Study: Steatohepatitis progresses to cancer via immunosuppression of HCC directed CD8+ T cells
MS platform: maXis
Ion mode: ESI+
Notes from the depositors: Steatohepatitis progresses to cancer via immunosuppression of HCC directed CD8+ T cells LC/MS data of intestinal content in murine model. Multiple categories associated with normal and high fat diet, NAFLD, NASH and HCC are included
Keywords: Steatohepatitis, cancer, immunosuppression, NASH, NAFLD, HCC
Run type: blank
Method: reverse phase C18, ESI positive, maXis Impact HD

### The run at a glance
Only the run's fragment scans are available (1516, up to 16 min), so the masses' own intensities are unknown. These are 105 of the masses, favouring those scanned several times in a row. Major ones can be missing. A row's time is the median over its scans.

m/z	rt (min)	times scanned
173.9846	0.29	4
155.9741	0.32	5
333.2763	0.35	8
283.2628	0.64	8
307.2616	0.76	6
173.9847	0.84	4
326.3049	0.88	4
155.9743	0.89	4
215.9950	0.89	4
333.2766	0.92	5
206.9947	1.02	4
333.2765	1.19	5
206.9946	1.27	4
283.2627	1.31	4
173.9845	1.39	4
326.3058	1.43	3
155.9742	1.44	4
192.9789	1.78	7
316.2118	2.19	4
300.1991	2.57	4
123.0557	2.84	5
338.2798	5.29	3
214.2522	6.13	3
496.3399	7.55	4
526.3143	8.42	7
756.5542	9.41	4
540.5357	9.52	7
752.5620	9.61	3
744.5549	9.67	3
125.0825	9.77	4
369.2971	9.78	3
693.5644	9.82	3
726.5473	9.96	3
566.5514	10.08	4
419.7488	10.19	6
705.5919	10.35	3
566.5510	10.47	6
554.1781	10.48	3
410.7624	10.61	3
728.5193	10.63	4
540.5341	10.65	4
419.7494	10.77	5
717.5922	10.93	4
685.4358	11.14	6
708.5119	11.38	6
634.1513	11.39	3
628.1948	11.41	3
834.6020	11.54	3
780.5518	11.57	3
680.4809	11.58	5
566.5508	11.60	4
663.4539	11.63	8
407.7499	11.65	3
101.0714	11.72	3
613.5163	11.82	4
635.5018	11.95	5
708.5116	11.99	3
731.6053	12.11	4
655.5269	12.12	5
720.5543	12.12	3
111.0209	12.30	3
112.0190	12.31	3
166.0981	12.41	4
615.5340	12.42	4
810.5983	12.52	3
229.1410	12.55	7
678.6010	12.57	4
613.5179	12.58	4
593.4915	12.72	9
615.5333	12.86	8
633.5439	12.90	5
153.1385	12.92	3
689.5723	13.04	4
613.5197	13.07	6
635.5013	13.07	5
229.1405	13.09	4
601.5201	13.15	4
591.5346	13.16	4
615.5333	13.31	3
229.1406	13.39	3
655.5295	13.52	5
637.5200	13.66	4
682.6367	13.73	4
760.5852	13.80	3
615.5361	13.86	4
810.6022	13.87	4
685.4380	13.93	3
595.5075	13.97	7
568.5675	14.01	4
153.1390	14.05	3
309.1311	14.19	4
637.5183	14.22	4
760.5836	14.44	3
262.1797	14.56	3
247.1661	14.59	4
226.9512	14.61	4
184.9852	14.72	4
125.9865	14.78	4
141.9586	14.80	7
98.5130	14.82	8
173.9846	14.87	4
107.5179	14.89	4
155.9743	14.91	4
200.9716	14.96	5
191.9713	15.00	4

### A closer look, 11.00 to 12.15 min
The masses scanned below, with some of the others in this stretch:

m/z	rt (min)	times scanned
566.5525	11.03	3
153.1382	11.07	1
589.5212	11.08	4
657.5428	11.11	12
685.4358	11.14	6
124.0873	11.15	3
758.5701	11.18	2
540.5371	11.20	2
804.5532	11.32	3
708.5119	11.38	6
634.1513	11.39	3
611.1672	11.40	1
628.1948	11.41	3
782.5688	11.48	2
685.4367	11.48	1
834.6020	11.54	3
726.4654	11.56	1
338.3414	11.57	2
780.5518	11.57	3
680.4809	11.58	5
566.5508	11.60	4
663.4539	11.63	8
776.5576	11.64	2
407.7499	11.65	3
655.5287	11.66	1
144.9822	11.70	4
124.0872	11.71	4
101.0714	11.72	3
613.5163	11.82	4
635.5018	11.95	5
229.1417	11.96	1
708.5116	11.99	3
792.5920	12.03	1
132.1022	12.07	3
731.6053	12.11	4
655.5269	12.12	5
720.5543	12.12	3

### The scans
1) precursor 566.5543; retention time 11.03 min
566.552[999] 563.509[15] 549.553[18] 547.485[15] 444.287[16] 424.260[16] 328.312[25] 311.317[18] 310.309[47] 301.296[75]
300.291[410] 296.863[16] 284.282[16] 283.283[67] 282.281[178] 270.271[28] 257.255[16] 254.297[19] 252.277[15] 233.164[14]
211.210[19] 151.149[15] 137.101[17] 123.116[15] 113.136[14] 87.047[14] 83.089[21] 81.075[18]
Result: Ion formula C36H72NO3+; adduct and structure open. A better scan would help confirm this.
Fragment ions: m/z 282.281 C18H36NO+ | m/z 300.291 C18H38NO2+ | m/z 310.309 C20H40NO+ | m/z 566.552 C36H72NO3+ (precursor)

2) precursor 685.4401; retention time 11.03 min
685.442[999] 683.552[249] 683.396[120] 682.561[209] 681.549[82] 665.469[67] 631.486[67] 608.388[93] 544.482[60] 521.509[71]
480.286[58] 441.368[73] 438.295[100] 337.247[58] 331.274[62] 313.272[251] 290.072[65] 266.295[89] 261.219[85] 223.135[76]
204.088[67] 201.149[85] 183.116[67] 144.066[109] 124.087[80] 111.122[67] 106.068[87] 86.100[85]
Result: Ion formula probably C42H63NaO4P+. Another ion of the same compound would help confirm this.

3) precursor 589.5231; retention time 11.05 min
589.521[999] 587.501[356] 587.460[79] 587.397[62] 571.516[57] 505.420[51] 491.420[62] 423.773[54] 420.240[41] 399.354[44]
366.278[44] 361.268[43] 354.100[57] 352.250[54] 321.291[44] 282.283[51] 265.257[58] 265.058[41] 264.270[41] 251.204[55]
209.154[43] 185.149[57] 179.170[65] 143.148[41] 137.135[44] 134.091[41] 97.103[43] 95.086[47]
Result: Precursor loses H2O to 571.516. Low-mass fragments fit 95.086 C7H11+. Ranked ion formulas (unconfirmed): C38H69O4+ 0.14. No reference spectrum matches.

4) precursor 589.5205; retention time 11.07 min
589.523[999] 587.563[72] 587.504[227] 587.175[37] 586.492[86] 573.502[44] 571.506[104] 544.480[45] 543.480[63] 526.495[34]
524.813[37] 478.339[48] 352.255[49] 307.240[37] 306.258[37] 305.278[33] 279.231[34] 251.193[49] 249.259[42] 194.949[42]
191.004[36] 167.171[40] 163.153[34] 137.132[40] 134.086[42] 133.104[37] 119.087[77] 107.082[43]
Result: Precursor loses H2O to 571.506, C2H6O to 543.480. Formula: undetermined. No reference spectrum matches.

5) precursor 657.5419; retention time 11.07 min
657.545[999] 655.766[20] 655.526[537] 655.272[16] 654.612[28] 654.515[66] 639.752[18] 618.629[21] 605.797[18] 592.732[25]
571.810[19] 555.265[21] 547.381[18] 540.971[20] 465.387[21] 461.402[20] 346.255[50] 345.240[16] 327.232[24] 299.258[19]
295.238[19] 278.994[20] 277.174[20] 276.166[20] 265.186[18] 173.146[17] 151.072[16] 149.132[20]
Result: Ranked ion formulas (unconfirmed): C37H73N2O7+ 0.10. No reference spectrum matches.

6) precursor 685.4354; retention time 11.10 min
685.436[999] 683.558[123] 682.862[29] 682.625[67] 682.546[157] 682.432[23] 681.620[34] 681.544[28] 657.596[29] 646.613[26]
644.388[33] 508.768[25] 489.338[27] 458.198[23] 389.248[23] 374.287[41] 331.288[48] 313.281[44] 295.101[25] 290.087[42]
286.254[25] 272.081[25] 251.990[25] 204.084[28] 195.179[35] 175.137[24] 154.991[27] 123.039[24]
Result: Ion formula C42H63NaO4P+; adduct and structure open. Another ion of the same compound would help confirm this.

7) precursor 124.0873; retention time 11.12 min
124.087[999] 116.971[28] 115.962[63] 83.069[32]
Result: Ion formula probably C6H10N3+. A better scan would help confirm this.

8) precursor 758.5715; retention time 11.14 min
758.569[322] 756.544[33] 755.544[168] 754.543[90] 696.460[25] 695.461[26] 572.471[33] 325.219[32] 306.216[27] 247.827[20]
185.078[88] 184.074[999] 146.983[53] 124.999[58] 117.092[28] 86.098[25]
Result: Tentatively the lipid PC 34:2 (C42H80NO8P, [M+H]+).
Fragment ions: m/z 124.999 C2H6O4P+ | m/z 146.983 C4H4O4P+ | m/z 758.569 C42H81NO8P+ (precursor)

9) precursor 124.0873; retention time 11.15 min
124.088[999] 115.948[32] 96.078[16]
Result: Ion formula probably C6H10N3+. A better scan would help confirm this.

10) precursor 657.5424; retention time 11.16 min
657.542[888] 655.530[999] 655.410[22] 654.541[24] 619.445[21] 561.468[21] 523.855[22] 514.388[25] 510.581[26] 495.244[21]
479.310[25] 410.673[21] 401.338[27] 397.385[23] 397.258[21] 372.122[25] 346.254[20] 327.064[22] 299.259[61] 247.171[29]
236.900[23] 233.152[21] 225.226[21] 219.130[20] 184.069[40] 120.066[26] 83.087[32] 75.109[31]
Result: Ranked ion formulas (unconfirmed): C37H73N2O7+ 0.10. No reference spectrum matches.

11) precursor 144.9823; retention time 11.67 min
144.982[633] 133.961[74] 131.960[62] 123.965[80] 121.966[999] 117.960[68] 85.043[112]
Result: Likely inorganic or metal-containing ion.

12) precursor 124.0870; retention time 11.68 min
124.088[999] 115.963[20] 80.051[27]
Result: Likely formula C6H9N3 ([M+H]+, ion C6H10N3+).
Candidates for C6H9N3 [M+H]+, with the chance of each: 0.14 benzene-1,3,5-triamine, Nc1cc(N)cc(N)c1 | 0.06 benzene-1,2,4-triamine, Nc1ccc(N)c(N)c1 | 0.04 benzene-1,2,3-triamine, Nc1cccc(N)c1N | 0.76 something else
Fragment ions: m/z 80.051 C5H6N+ (CH4N2 lost) | m/z 124.088 C6H10N3+ (precursor)

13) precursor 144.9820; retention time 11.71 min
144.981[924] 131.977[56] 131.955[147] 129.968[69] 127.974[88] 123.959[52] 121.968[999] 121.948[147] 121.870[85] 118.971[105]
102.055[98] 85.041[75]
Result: Likely inorganic or metal-containing ion. A better scan would help confirm this.

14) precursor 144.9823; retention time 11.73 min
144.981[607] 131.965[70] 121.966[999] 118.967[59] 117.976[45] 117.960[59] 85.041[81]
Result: Likely inorganic or metal-containing ion. A better scan would help confirm this.

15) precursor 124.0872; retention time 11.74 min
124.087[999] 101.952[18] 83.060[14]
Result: Ion formula C6H10N3+; adduct and structure open. A better scan would help confirm this.

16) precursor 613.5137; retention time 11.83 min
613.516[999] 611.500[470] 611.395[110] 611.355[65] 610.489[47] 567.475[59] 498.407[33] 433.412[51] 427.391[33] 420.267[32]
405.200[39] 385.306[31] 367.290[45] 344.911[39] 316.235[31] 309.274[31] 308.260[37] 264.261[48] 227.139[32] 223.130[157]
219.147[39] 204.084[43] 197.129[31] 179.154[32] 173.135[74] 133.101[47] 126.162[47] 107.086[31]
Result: Precursor loses C2H6O to 567.475. Low-mass fragments fit 107.086 C8H11+. Formula: undetermined. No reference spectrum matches.

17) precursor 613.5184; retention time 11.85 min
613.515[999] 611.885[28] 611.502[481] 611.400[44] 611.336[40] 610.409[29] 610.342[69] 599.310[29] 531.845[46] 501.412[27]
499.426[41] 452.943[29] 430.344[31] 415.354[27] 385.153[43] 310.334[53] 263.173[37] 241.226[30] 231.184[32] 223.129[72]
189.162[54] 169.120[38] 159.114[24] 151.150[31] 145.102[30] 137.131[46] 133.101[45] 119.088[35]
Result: Low-mass fragments fit 151.150 C11H19+, 145.102 C11H13+. Formula: undetermined. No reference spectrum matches.

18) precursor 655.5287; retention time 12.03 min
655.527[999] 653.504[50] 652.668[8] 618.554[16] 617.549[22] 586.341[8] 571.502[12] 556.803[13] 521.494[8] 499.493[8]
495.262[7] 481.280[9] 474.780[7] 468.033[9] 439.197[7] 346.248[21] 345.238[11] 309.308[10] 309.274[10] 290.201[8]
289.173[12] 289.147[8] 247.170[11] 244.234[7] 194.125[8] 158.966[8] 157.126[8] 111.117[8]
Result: Low-mass fragments fit 111.117 C8H15+. Formula: undetermined. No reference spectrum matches.

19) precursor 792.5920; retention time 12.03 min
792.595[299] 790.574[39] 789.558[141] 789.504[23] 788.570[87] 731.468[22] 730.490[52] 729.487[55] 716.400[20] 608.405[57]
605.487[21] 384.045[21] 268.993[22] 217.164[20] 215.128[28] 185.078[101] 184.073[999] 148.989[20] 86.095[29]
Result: Lipid: PC O-38:6 (C46H82NO7P, [M+H]+).
Fragment ions: m/z 184.073 C5H15NO4P+ | m/z 608.405 C34H59NO6P+ | m/z 792.595 C46H83NO7P+ (precursor)

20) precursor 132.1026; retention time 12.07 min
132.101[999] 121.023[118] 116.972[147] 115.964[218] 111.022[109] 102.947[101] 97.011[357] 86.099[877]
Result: Ion formula C6H14NO2+; adduct and structure open. A better scan would help confirm this.

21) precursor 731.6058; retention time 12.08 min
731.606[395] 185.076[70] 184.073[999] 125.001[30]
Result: Ion formula C41H84N2O6P+; adduct and structure open. A better scan would help confirm this.
Fragment ions: m/z 184.073 C5H15NO4P+ | m/z 731.606 C41H84N2O6P+ (precursor)

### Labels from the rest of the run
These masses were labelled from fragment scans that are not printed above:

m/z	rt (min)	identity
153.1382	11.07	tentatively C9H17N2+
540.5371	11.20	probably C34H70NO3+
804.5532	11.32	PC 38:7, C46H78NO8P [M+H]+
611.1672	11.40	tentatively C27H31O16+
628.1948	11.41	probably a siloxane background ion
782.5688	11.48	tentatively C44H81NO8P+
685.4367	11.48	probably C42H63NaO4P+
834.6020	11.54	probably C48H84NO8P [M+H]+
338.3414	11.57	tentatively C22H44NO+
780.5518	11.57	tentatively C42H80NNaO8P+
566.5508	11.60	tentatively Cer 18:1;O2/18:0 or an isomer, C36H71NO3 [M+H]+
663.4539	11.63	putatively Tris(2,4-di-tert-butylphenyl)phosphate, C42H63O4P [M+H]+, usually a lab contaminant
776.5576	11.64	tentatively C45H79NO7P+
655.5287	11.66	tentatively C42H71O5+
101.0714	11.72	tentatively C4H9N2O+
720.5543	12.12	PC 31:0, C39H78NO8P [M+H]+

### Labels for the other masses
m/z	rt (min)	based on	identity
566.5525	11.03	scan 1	probably C36H72NO3+
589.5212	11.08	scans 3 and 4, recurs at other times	unassigned (perhaps background, or a peak's tail)
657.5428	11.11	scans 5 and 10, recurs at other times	unassigned (perhaps background, or a peak's tail)
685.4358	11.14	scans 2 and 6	tentatively C42H63NaO4P+
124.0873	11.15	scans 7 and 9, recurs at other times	tentatively C6H10N3+ (perhaps background, or a peak's tail)
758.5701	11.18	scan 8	tentatively PC 34:2, C42H80NO8P [M+H]+
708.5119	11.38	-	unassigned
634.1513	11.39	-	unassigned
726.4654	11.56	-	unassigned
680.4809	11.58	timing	probably [M+NH4]+ of the molecule that gives 663.4539 (putatively Tris(2,4-di-tert-butylphenyl)phosphate), usually a lab contaminant
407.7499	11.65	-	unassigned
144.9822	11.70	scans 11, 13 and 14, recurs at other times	probably an inorganic or metal-containing ion (perhaps background, or a peak's tail)
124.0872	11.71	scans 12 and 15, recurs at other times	probably C6H9N3 [M+H]+ (perhaps background, or a peak's tail)
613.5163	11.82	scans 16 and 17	unassigned
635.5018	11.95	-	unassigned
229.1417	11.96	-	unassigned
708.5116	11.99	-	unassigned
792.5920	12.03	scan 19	PC O-38:6, C46H82NO7P [M+H]+
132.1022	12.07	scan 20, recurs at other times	probably C6H14NO2+ (perhaps background, or a peak's tail)
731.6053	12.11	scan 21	probably C41H84N2O6P+
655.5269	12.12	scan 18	unassigned

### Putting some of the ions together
- At 11.63 min, 2 masses probably come from one molecule, putatively Tris(2,4-di-tert-butylphenyl)phosphate (C42H63O4P), usually a lab contaminant: 663.4539 [M+H]+ and 680.4809 [M+NH4]+.